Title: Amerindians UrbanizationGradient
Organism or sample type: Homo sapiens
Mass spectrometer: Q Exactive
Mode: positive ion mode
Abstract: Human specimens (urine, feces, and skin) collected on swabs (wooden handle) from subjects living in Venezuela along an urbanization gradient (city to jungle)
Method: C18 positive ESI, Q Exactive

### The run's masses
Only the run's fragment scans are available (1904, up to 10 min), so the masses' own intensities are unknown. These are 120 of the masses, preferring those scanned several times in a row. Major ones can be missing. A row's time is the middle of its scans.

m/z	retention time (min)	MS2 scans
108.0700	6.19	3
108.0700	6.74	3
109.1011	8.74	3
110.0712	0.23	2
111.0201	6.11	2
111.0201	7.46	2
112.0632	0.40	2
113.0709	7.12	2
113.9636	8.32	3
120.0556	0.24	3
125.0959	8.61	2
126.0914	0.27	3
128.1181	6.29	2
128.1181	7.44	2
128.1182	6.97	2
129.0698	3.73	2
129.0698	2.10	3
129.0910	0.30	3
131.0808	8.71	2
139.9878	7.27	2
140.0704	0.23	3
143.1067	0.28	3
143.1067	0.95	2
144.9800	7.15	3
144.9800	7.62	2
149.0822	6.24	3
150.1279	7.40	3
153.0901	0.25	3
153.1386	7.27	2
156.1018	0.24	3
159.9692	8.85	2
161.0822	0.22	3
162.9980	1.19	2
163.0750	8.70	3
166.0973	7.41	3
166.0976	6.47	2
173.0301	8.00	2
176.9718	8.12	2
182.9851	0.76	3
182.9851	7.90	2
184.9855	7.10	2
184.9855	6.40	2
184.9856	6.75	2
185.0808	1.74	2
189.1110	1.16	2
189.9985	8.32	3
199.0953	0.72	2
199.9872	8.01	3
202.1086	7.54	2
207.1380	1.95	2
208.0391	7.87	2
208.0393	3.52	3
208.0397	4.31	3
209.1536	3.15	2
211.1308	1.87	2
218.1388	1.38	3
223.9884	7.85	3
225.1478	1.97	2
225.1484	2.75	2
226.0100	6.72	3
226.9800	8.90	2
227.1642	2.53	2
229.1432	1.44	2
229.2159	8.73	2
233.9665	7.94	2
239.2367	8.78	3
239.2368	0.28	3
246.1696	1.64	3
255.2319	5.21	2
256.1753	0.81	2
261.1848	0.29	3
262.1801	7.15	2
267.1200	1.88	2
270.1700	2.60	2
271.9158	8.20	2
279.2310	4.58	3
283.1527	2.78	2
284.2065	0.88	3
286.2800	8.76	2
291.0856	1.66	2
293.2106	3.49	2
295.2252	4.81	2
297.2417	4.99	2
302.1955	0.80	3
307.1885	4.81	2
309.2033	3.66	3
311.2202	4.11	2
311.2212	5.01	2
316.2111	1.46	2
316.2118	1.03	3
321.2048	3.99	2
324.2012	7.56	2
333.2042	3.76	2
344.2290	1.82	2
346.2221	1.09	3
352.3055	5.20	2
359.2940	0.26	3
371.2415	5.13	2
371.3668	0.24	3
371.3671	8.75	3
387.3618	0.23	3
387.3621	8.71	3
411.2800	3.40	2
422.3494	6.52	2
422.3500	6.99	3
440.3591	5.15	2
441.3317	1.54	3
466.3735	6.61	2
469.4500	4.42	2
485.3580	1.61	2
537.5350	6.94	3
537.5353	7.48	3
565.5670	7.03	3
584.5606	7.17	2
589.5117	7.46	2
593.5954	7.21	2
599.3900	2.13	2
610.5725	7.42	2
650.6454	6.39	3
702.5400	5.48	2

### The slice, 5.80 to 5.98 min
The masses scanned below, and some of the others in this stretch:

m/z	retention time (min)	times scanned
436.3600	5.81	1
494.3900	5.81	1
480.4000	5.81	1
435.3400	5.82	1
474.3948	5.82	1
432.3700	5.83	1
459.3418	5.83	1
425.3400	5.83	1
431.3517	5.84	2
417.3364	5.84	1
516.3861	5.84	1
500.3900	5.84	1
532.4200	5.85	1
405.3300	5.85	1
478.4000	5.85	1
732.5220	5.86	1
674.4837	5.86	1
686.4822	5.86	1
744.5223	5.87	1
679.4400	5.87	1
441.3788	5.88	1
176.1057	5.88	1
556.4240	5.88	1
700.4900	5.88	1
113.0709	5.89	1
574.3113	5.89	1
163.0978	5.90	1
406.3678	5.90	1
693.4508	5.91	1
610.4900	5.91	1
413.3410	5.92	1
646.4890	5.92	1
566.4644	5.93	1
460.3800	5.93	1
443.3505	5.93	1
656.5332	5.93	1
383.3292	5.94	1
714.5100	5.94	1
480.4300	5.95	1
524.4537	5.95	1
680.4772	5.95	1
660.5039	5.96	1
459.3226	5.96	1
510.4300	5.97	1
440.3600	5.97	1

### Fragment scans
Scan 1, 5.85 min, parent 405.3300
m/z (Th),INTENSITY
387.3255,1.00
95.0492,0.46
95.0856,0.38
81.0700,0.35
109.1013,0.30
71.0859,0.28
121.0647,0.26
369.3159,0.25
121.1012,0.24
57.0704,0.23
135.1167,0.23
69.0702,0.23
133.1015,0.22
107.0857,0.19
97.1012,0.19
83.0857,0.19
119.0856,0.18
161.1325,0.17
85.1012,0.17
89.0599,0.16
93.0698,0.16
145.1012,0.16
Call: By mass alone: 161.1325 C12H17+, 145.1012 C11H13+, 135.1167 C10H15+, 133.1015 C10H13+, 119.0856 C9H11+, 109.1013 C8H13+, 107.0857 C8H11+, 97.1012 C7H13+, 95.0856 C7H11+, 93.0698 C7H9+, 89.0599 C4H9O2+, 85.1012 C6H13+, 83.0857 C6H11+, 81.0700 C6H9+, 71.0859 C5H11+, 69.0702 C5H9+, 57.0704 C4H9+. Commonly read as 89.0599 (polyethylene glycol unit), though other structures fit.

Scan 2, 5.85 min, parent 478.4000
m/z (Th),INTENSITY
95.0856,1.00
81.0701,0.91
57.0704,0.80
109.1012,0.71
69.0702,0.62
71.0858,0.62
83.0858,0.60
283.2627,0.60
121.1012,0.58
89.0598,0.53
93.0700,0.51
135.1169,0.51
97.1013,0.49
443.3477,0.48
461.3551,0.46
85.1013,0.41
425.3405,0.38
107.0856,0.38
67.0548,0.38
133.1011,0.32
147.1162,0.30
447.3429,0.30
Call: By mass alone: 135.1169 C10H15+, 133.1011 C10H13+, 109.1012 C8H13+, 107.0856 C8H11+, 97.1013 C7H13+, 95.0856 C7H11+, 93.0700 C7H9+, 89.0598 C4H9O2+, 85.1013 C6H13+, 83.0858 C6H11+, 81.0701 C6H9+, 71.0858 C5H11+, 69.0702 C5H9+, 67.0548 C5H7+, 57.0704 C4H9+. Commonly read as 89.0598 (polyethylene glycol unit), though other structures fit.

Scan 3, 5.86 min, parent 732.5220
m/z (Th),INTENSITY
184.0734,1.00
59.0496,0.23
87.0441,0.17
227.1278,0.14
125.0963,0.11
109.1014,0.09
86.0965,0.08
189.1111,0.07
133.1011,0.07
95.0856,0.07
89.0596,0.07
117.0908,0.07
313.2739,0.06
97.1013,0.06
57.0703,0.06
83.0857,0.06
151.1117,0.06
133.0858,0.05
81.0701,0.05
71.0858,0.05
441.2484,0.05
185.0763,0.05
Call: By mass alone: 133.1011 C10H13+, 109.1014 C8H13+, 97.1013 C7H13+, 95.0856 C7H11+, 89.0596 C4H9O2+, 87.0441 C4H7O2+, 86.0965 C5H12N+, 83.0857 C6H11+, 81.0701 C6H9+, 71.0858 C5H11+, 59.0496 C3H7O+, 57.0703 C4H9+.

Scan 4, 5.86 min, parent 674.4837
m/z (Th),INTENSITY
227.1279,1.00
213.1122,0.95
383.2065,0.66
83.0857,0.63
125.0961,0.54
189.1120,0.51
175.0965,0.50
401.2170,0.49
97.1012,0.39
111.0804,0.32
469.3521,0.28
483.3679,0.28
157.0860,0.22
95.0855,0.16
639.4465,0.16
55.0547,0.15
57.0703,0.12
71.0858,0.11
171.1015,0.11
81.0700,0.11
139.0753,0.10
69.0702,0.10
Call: Ion formula probably C36H68NO10+.
Annotated peaks:
- m/z 55.0547 C4H7+
- m/z 57.0703 C4H9+
- m/z 69.0702 C5H9+
- m/z 71.0858 C5H11+
- m/z 81.0700 C6H9+
- m/z 83.0857 C6H11+
- m/z 95.0855 C7H11+
- m/z 97.1012 C7H13+
- m/z 111.0804 C7H11O+
- m/z 125.0961 C8H13O+
- m/z 139.0753 C8H11O2+
- m/z 157.0860 C8H13O3+
- m/z 171.1015 C9H15O3+
- m/z 175.0965 C8H15O4+
- m/z 189.1120 C9H17O4+
- m/z 213.1122 C11H17O4+
- m/z 227.1279 C12H19O4+
- m/z 401.2170 C20H33O8+
- m/z 469.3521 C27H49O6+
- m/z 483.3679 C28H51O6+
- m/z 639.4465 C36H63O9+

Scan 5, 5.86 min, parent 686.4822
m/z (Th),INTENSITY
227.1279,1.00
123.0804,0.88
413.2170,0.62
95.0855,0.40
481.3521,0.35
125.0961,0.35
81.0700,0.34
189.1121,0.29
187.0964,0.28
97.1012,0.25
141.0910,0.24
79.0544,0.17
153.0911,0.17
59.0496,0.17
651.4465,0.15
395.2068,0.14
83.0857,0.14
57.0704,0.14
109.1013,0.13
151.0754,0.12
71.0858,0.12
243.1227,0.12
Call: Ion formula probably C37H68NO10+.
Annotated peaks:
- m/z 57.0704 C4H9+
- m/z 59.0496 C3H7O+
- m/z 71.0858 C5H11+
- m/z 79.0544 C6H7+
- m/z 81.0700 C6H9+
- m/z 83.0857 C6H11+
- m/z 95.0855 C7H11+
- m/z 97.1012 C7H13+
- m/z 109.1013 C8H13+
- m/z 123.0804 C8H11O+
- m/z 125.0961 C8H13O+
- m/z 141.0910 C8H13O2+
- m/z 151.0754 C9H11O2+
- m/z 153.0911 C9H13O2+
- m/z 187.0964 C9H15O4+
- m/z 189.1121 C9H17O4+
- m/z 227.1279 C12H19O4+
- m/z 243.1227 C12H19O5+
- m/z 413.2170 C21H33O8+
- m/z 481.3521 C28H49O6+
- m/z 651.4465 C37H63O9+

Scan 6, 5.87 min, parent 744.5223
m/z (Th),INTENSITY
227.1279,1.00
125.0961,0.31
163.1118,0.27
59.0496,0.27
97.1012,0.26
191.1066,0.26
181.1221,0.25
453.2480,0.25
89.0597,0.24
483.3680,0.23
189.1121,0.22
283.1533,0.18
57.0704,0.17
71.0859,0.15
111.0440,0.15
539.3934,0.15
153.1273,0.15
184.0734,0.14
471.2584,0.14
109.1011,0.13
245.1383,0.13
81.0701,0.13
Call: Ion formula probably C40H74NO11+.
Annotated peaks:
- m/z 57.0704 C4H9+
- m/z 59.0496 C3H7O+
- m/z 71.0859 C5H11+
- m/z 81.0701 C6H9+
- m/z 97.1012 C7H13+
- m/z 109.1011 C8H13+
- m/z 111.0440 C6H7O2+
- m/z 125.0961 C8H13O+
- m/z 153.1273 C10H17O+
- m/z 163.1118 C11H15O+
- m/z 181.1221 C11H17O2+
- m/z 189.1121 C9H17O4+
- m/z 191.1066 C12H15O2+
- m/z 227.1279 C12H19O4+
- m/z 245.1383 C12H21O5+
- m/z 283.1533 C15H23O5+
- m/z 471.2584 C24H39O9+
- m/z 483.3680 C28H51O6+
- m/z 539.3934 C31H55O7+

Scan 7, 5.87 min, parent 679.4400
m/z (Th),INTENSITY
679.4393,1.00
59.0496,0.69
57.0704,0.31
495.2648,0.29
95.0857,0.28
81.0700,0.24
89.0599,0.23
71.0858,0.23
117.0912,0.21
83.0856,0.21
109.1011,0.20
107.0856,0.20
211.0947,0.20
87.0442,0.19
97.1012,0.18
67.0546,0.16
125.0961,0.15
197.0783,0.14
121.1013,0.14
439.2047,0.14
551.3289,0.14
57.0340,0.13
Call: Ion formula probably C36H64NaO10+.
Annotated peaks:
- m/z 57.0340 C3H5O+
- m/z 57.0704 C4H9+
- m/z 59.0496 C3H7O+
- m/z 67.0546 C5H7+
- m/z 71.0858 C5H11+
- m/z 81.0700 C6H9+
- m/z 83.0856 C6H11+
- m/z 87.0442 C4H7O2+
- m/z 95.0857 C7H11+
- m/z 97.1012 C7H13+
- m/z 107.0856 C8H11+
- m/z 109.1011 C8H13+
- m/z 117.0912 C6H13O2+
- m/z 125.0961 C8H13O+
- m/z 197.0783 C8H14NaO4+
- m/z 211.0947 C9H16NaO4+
- m/z 679.4393 C36H64NaO10+ (precursor)

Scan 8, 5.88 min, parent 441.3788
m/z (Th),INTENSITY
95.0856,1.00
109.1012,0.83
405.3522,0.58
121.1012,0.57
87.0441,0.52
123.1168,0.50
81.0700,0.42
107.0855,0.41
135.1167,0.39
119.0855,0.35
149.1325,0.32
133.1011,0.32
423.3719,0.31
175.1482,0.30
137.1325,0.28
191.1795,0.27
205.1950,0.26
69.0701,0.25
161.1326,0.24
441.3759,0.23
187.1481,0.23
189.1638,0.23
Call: By mass alone: 161.1326 C12H17+, 149.1325 C11H17+, 137.1325 C10H17+, 135.1167 C10H15+, 133.1011 C10H13+, 123.1168 C9H15+, 119.0855 C9H11+, 109.1012 C8H13+, 107.0855 C8H11+, 95.0856 C7H11+, 87.0441 C4H7O2+, 81.0700 C6H9+, 69.0701 C5H9+.

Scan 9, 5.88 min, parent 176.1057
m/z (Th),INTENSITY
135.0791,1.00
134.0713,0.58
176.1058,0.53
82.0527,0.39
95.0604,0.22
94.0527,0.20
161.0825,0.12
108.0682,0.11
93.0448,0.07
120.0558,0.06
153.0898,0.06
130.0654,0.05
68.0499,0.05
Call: Ion formula probably C11H14NO+. Possibly formed in the source.

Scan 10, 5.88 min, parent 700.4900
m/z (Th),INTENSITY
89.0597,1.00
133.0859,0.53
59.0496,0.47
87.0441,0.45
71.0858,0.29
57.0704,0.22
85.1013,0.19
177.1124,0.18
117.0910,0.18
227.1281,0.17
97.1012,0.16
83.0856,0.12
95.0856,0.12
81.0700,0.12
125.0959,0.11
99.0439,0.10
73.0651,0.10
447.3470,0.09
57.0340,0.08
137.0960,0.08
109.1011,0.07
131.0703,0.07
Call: Candidate ion formulas, none certain: C38H71NO8P+ 0.53. If right, neutral C38H70NO8P, [M+H]+. If C38H71NO8P+: fragments: 447.3470 C28H47O4+, 227.1281 C12H19O4+, 137.0960 C9H13O+, 131.0703 C6H11O3+, 125.0959 C8H13O+, 117.0910 C6H13O2+, 109.1011 C8H13+, 99.0439 C5H7O2+, 97.1012 C7H13+, 95.0856 C7H11+, 87.0441 C4H7O2+, 85.1013 C6H13+, 83.0856 C6H11+, 81.0700 C6H9+, 73.0651 C4H9O+, 71.0858 C5H11+, 59.0496 C3H7O+, 57.0704 C4H9+, 57.0340 C3H5O+.

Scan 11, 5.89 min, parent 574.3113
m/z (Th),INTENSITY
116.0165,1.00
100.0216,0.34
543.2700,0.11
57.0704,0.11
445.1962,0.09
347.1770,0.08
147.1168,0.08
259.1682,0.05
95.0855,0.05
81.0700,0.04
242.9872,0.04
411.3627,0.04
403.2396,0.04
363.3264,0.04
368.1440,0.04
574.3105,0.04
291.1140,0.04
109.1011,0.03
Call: Ion formula probably C26H50NNaO9P+. The call may need more than this one scan. Some main peaks are unassigned, so the spectrum may be mixed.

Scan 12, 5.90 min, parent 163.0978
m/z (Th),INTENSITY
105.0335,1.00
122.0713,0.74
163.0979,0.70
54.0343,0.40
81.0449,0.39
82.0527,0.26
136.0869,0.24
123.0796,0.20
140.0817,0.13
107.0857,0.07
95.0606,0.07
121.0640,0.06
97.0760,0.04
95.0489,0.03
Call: Composition C8H11N4+; not identified further.
Annotated peaks:
- m/z 54.0343 C3H4N+
- m/z 81.0449 C4H5N2+
- m/z 95.0606 C5H7N2+
- m/z 122.0713 C6H8N3+
- m/z 123.0796 C6H9N3+•
- m/z 136.0869 C7H10N3+
- m/z 163.0979 C8H11N4+ (precursor)

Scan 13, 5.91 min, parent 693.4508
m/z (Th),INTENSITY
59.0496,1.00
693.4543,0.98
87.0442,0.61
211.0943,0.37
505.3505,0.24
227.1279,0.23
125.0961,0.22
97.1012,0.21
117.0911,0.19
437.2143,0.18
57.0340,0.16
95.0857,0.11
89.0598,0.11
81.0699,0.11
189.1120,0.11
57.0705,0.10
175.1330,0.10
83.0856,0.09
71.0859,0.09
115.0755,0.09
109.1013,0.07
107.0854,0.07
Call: Ion formula probably C37H66NaO10+.
Annotated peaks:
- m/z 57.0340 C3H5O+
- m/z 57.0705 C4H9+
- m/z 59.0496 C3H7O+
- m/z 71.0859 C5H11+
- m/z 81.0699 C6H9+
- m/z 83.0856 C6H11+
- m/z 87.0442 C4H7O2+
- m/z 95.0857 C7H11+
- m/z 97.1012 C7H13+
- m/z 107.0854 C8H11+
- m/z 109.1013 C8H13+
- m/z 115.0755 C6H11O2+
- m/z 117.0911 C6H13O2+
- m/z 125.0961 C8H13O+
- m/z 175.1330 C9H19O3+
- m/z 189.1120 C9H17O4+
- m/z 211.0943 C9H16NaO4+
- m/z 227.1279 C12H19O4+
- m/z 437.2143 C21H34NaO8+
- m/z 693.4543 C37H66NaO10+ (precursor)

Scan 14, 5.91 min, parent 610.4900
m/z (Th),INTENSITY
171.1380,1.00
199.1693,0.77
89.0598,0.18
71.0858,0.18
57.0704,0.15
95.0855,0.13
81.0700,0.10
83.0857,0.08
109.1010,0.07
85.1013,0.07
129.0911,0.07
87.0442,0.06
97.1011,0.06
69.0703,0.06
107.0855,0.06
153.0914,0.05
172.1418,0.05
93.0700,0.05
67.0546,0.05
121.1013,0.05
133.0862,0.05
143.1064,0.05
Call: Ion formula probably C32H68NO9+.
Candidates for C32H64O9 [M+NH4]+, with the chance of each:
- 29% CCCCCCCCCC(=O)OCCOCCOCCOCCOCCOCCOCCOCCCCCCCC
- 18% CCCCCCCCCCOCCOCCOCCOCCOCCOCCOCCOC(=O)CCCCCCC
- 53% other
Annotated peaks:
- m/z 57.0704 C4H9+
- m/z 67.0546 C5H7+
- m/z 69.0703 C5H9+
- m/z 71.0858 C5H11+
- m/z 81.0700 C6H9+
- m/z 83.0857 C6H11+
- m/z 85.1013 C6H13+
- m/z 87.0442 C4H7O2+
- m/z 93.0700 C7H9+
- m/z 95.0855 C7H11+
- m/z 97.1011 C7H13+
- m/z 107.0855 C8H11+
- m/z 109.1010 C8H13+
- m/z 129.0911 C7H13O2+
- m/z 143.1064 C8H15O2+
- m/z 153.0914 C9H13O2+
- m/z 171.1380 C10H19O2+
- m/z 199.1693 C12H23O2+

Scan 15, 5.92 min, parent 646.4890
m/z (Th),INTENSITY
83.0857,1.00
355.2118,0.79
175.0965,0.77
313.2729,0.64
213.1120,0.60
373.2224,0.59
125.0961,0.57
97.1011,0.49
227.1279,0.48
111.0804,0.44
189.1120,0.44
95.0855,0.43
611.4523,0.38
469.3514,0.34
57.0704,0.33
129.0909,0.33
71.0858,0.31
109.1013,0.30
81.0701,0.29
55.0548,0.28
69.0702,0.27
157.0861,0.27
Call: Ion formula probably C35H68NO9+.
Annotated peaks:
- m/z 55.0548 C4H7+
- m/z 57.0704 C4H9+
- m/z 69.0702 C5H9+
- m/z 71.0858 C5H11+
- m/z 81.0701 C6H9+
- m/z 83.0857 C6H11+
- m/z 95.0855 C7H11+
- m/z 97.1011 C7H13+
- m/z 109.1013 C8H13+
- m/z 111.0804 C7H11O+
- m/z 125.0961 C8H13O+
- m/z 129.0909 C7H13O2+
- m/z 157.0861 C8H13O3+
- m/z 175.0965 C8H15O4+
- m/z 189.1120 C9H17O4+
- m/z 213.1120 C11H17O4+
- m/z 227.1279 C12H19O4+
- m/z 313.2729 C19H37O3+
- m/z 355.2118 C19H31O6+
- m/z 373.2224 C19H33O7+
- m/z 469.3514 C27H49O6+
- m/z 611.4523 C35H63O8+

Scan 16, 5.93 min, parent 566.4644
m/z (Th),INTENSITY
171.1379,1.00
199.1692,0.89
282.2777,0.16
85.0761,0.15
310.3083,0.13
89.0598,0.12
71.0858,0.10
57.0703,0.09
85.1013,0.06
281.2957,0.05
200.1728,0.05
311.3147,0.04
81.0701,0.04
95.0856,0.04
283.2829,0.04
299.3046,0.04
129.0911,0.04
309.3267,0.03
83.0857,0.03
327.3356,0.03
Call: C30H64NO8+; most likely C30H60O8 as [M+NH4]+. No structure assigned.
Candidates for C30H60O8 [M+NH4]+, with the chance of each:
- 23% CCCCCCCCCC(=O)OCCOCCOCCOCCOCCOCCOCCCCCCCC
- 20% CCCCCCCCCCOCCOCCOCCOCCOCCOCCOC(=O)CCCCCCC
- 57% other
Annotated peaks:
- m/z 57.0703 C4H9+
- m/z 71.0858 C5H11+
- m/z 81.0701 C6H9+
- m/z 85.1013 C6H13+
- m/z 95.0856 C7H11+
- m/z 171.1379 C10H19O2+
- m/z 199.1692 C12H23O2+
- m/z 282.2777 C18H36NO+
- m/z 310.3083 C20H40NO+

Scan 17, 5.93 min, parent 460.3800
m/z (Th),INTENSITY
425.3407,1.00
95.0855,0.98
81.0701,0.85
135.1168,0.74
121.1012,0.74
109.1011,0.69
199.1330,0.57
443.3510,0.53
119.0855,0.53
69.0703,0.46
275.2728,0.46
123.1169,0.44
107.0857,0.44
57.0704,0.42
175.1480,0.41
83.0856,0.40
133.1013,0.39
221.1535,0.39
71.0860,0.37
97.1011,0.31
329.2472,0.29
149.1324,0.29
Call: Ion formula probably C29H50NO3+.
Annotated peaks:
- m/z 57.0704 C4H9+
- m/z 69.0703 C5H9+
- m/z 71.0860 C5H11+
- m/z 81.0701 C6H9+
- m/z 83.0856 C6H11+
- m/z 95.0855 C7H11+
- m/z 97.1011 C7H13+
- m/z 107.0857 C8H11+
- m/z 109.1011 C8H13+
- m/z 119.0855 C9H11+
- m/z 123.1169 C9H15+
- m/z 133.1013 C10H13+
- m/z 135.1168 C10H15+
- m/z 149.1324 C11H17+
- m/z 175.1480 C13H19+
- m/z 199.1330 C11H19O3+
- m/z 221.1535 C14H21O2+
- m/z 275.2728 C20H35+
- m/z 329.2472 C22H33O2+
- m/z 425.3407 C29H45O2+
- m/z 443.3510 C29H47O3+

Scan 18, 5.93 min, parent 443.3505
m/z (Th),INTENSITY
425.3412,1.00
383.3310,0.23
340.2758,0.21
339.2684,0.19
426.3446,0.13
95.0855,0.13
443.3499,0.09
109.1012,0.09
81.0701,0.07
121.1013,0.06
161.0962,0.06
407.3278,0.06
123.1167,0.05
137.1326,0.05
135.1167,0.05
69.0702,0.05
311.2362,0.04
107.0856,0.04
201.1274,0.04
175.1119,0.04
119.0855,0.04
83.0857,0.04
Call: Ion formula probably C29H47O3+. This scan alone may not settle the call.
Candidates, with the chance of each:
- 11% 13'-carboxy-alpha-tocopherol, Cc1c(C)c2c(c(C)c1O)CCC(C)(CCCC(C)CCCC(C)CCCC(C)C(=O)O)O2 as [M+H-H2O]+
- 4% CC(C)=CCCC(C)=CCCC(C)=CCCC(C)(O)CCc1c(C)c(O)c(C)c(C)c1O as [M+H]+
- 85% other
Annotated peaks:
- m/z 69.0702 C5H9+
- m/z 81.0701 C6H9+
- m/z 95.0855 C7H11+
- m/z 107.0856 C8H11+
- m/z 109.1012 C8H13+
- m/z 123.1167 C9H15+
- m/z 135.1167 C10H15+
- m/z 137.1326 C10H17+
- m/z 161.0962 C11H13O+
- m/z 175.1119 C12H15O+
- m/z 201.1274 C14H17O+
- m/z 311.2362 C22H31O+
- m/z 339.2684 C24H35O+
- m/z 340.2758 C24H36O+•
- m/z 383.3310 C27H43O+
- m/z 425.3412 C29H45O2+
- m/z 443.3499 C29H47O3+ (precursor)

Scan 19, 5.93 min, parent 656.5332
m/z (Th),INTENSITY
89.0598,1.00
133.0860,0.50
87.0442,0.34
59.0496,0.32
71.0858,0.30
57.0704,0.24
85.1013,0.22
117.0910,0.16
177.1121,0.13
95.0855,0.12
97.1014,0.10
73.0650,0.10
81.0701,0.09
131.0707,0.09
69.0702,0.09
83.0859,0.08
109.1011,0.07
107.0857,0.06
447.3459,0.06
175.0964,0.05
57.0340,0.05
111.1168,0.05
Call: C34H74NO10+; most likely C34H70O10 as [M+NH4]+. No structure assigned. Likely class: Organooxygen compounds.
Candidates for C34H70O10 [M+NH4]+, with the chance of each:
- 46% CCCCCCCCCCCCCCCCOCCOCCOCCOCCOCCOCCOCCOCCOCCO
- 54% other
Annotated peaks:
- m/z 57.0340 C3H5O+
- m/z 57.0704 C4H9+
- m/z 59.0496 C3H7O+
- m/z 69.0702 C5H9+
- m/z 71.0858 C5H11+
- m/z 73.0650 C4H9O+
- m/z 81.0701 C6H9+
- m/z 83.0859 C6H11+
- m/z 85.1013 C6H13+
- m/z 87.0442 C4H7O2+
- m/z 95.0855 C7H11+
- m/z 97.1014 C7H13+
- m/z 107.0857 C8H11+
- m/z 109.1011 C8H13+
- m/z 111.1168 C8H15+
- m/z 117.0910 C6H13O2+
- m/z 131.0707 C6H11O3+
- m/z 175.0964 C8H15O4+

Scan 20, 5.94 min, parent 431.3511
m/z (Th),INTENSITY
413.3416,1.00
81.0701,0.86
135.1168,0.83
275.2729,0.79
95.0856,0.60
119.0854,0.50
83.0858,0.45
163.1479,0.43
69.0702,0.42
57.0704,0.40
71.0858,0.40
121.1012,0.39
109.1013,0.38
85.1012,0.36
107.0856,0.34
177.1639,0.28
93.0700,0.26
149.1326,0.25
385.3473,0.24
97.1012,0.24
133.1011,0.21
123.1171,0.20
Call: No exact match. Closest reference: cholestan-6-oxo-3,5-diol (LMST01010126), CC(C)CCCC(C)C1CCC2C3CC(=O)C4(O)CC(O)CCC4(C)C3CCC12C ([M+H-H2O]+ 401.3414), shifted by +30.0106 (+CH2O). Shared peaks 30, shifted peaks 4. That gives C28H47O3+. The link is tentative.
Annotated peaks:
- m/z 57.0704 C4H9+
- m/z 69.0702 C5H9+
- m/z 71.0858 C5H11+
- m/z 81.0701 C6H9+
- m/z 83.0858 C6H11+
- m/z 93.0700 C7H9+
- m/z 95.0856 C7H11+
- m/z 97.1012 C7H13+
- m/z 107.0856 C8H11+
- m/z 109.1013 C8H13+
- m/z 119.0854 C9H11+
- m/z 123.1171 C9H15+
- m/z 133.1011 C10H13+
- m/z 135.1168 C10H15+
- m/z 149.1326 C11H17+
- m/z 163.1479 C12H19+
- m/z 413.3416 C28H45O2+

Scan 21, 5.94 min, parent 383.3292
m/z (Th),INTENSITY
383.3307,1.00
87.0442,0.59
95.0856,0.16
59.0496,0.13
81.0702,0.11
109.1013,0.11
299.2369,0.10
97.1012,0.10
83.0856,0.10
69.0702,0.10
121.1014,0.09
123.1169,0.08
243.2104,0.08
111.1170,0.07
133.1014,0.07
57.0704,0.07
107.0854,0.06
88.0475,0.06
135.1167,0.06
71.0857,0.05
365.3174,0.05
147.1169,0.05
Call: Ion formula probably C27H43O+. Likely class: Steroids and steroid derivatives.
Candidates, with the chance of each:
- 9% alfacalcidol, C=C1C(=CC=C2CCCC3(C)C2CCC3C(C)CCCC(C)C)CC(O)CC1O as [M+H-H2O]+
- 4% 24-Dehydroprevitamin D3, CC(C)=CCCC(C)C1CCC2C(C=CC3=C(C)CCC(O)C3)=CCCC21C as [M+H]+
- 3% CC1(C)CCC(C2=CCC3C4CC=C5CC(O)CCC5(C)C4CCC23C)CC1 as [M+H]+
- 84% other
Annotated peaks:
- m/z 57.0704 C4H9+
- m/z 59.0496 C3H7O+
- m/z 69.0702 C5H9+
- m/z 71.0857 C5H11+
- m/z 81.0702 C6H9+
- m/z 83.0856 C6H11+
- m/z 95.0856 C7H11+
- m/z 97.1012 C7H13+
- m/z 107.0854 C8H11+
- m/z 109.1013 C8H13+
- m/z 111.1170 C8H15+
- m/z 123.1169 C9H15+
- m/z 133.1014 C10H13+
- m/z 135.1167 C10H15+
- m/z 147.1169 C11H15+
- m/z 243.2104 C18H27+
- m/z 299.2369 C21H31O+
- m/z 383.3307 C27H43O+ (precursor)

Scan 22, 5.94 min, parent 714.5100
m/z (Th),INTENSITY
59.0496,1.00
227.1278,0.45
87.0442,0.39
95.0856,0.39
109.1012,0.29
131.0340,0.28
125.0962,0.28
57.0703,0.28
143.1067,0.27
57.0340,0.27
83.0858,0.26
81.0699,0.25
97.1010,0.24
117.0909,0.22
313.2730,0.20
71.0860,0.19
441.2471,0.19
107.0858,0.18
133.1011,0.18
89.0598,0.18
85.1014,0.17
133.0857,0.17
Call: Ion formula probably C39H72NO10+.
Annotated peaks:
- m/z 57.0340 C3H5O+
- m/z 57.0703 C4H9+
- m/z 59.0496 C3H7O+
- m/z 71.0860 C5H11+
- m/z 81.0699 C6H9+
- m/z 83.0858 C6H11+
- m/z 85.1014 C6H13+
- m/z 87.0442 C4H7O2+
- m/z 95.0856 C7H11+
- m/z 97.1010 C7H13+
- m/z 107.0858 C8H11+
- m/z 109.1012 C8H13+
- m/z 117.0909 C6H13O2+
- m/z 125.0962 C8H13O+
- m/z 131.0340 C5H7O4+
- m/z 133.1011 C10H13+
- m/z 143.1067 C8H15O2+
- m/z 227.1278 C12H19O4+
- m/z 313.2730 C19H37O3+
- m/z 441.2471 C23H37O8+

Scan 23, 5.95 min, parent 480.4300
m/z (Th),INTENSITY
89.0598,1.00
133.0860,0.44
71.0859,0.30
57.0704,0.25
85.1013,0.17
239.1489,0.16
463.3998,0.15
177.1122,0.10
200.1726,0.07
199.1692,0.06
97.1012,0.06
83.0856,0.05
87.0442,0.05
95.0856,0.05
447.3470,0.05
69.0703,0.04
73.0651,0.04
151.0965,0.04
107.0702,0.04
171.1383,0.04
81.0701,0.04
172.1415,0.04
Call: By mass alone: 97.1012 C7H13+, 89.0598 C4H9O2+, 87.0442 C4H7O2+, 85.1013 C6H13+, 83.0856 C6H11+, 71.0859 C5H11+, 57.0704 C4H9+. Commonly read as 89.0598 (polyethylene glycol unit), though other structures fit.

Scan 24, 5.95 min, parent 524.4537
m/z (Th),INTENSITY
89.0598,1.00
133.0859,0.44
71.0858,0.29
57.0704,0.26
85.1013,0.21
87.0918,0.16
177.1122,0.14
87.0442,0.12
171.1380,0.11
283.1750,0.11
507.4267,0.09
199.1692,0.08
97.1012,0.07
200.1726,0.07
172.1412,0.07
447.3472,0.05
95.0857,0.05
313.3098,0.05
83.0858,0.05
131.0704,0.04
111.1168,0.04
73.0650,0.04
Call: Tentatively CCCCCCCCCCCCCCCCOCCOCCOCCOCCOCCOCCO or a related isomer (C28H58O7, [M+NH4]+). Likely class: Organooxygen compounds.
Annotated peaks:
- m/z 57.0704 C4H9+
- m/z 71.0858 C5H11+
- m/z 73.0650 C4H9O+
- m/z 83.0858 C6H11+
- m/z 85.1013 C6H13+
- m/z 87.0442 C4H7O2+
- m/z 95.0857 C7H11+
- m/z 97.1012 C7H13+
- m/z 111.1168 C8H15+
- m/z 131.0704 C6H11O3+
- m/z 171.1380 C10H19O2+
- m/z 199.1692 C12H23O2+
- m/z 283.1750 C12H27O7+
- m/z 507.4267 C28H59O7+

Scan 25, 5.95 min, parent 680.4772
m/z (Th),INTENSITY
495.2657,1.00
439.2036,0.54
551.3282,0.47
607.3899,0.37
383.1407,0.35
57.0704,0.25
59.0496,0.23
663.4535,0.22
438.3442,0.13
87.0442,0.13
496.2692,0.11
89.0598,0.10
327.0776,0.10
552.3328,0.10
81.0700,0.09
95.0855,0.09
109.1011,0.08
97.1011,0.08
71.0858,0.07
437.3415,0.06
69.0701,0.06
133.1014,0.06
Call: Likely Tris(2,4-di-tert-butylphenyl)phosphate, CC(C)(C)c1ccc(OP(=O)(Oc2ccc(C(C)(C)C)cc2C(C)(C)C)Oc2ccc(C(C)(C)C)cc2C(C)(C)C)c(C(C)(C)C)c1 (C42H63O4P, [M+NH4]+). Likely class: Organic phosphoric acids and derivatives.
Candidates for C42H63O4P [M+NH4]+, with the chance of each:
- 82% Tris(2,4-di-tert-butylphenyl)phosphate, CC(C)(C)c1ccc(OP(=O)(Oc2ccc(C(C)(C)C)cc2C(C)(C)C)Oc2ccc(C(C)(C)C)cc2C(C)(C)C)c(C(C)(C)C)c1
- 18% other
Annotated peaks:
- m/z 57.0704 C4H9+
- m/z 59.0496 C3H7O+
- m/z 69.0701 C5H9+
- m/z 71.0858 C5H11+
- m/z 81.0700 C6H9+
- m/z 95.0855 C7H11+
- m/z 97.1011 C7H13+
- m/z 109.1011 C8H13+
- m/z 133.1014 C10H13+
- m/z 327.0776 C18H16O4P+
- m/z 383.1407 C22H24O4P+
- m/z 439.2036 C26H32O4P+
- m/z 495.2657 C30H40O4P+
- m/z 551.3282 C34H48O4P+
- m/z 607.3899 C38H56O4P+
- m/z 663.4535 C42H64O4P+

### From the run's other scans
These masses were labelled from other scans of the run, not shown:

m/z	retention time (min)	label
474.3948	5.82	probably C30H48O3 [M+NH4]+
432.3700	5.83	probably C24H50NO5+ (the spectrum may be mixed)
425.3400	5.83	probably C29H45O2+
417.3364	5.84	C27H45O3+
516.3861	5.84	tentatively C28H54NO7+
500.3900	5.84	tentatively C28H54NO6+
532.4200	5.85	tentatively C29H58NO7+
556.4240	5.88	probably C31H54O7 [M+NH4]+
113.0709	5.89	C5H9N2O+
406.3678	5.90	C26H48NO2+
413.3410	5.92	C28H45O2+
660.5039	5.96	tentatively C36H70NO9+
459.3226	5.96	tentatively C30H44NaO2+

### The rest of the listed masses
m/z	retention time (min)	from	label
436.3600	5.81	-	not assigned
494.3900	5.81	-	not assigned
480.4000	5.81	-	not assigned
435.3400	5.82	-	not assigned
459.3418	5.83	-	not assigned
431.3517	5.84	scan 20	C28H47O3+
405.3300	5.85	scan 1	not assigned
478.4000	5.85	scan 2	not assigned
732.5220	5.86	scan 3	not assigned
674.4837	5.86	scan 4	tentatively C36H68NO10+
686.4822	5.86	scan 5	tentatively C37H68NO10+
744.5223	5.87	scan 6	tentatively C40H74NO11+
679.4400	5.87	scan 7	tentatively C36H64NaO10+
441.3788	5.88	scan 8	not assigned
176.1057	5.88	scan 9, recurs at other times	tentatively C11H14NO+ (perhaps background, or a peak's tail)
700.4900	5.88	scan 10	not assigned
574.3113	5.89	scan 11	tentatively C26H50NNaO9P+ (the spectrum may be mixed)
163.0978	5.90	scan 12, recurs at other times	C8H11N4+ (perhaps background, or a peak's tail)
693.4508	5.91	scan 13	tentatively C37H66NaO10+
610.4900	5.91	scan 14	tentatively C32H68NO9+
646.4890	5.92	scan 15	tentatively C35H68NO9+
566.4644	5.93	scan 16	probably C30H60O8 [M+NH4]+
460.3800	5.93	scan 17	tentatively C29H50NO3+
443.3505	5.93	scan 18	tentatively C29H47O3+
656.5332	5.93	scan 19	probably C34H70O10 [M+NH4]+
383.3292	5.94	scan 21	tentatively C27H43O+
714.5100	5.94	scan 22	tentatively C39H72NO10+
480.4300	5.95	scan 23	not assigned
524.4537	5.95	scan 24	tentatively CCCCCCCCCCCCCCCCOCCOCCOCCOCCOCCOCCO or an isomer, C28H58O7 [M+NH4]+, usually a lab contaminant
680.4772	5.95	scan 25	likely Tris(2,4-di-tert-butylphenyl)phosphate, C42H63O4P [M+NH4]+, usually a lab contaminant
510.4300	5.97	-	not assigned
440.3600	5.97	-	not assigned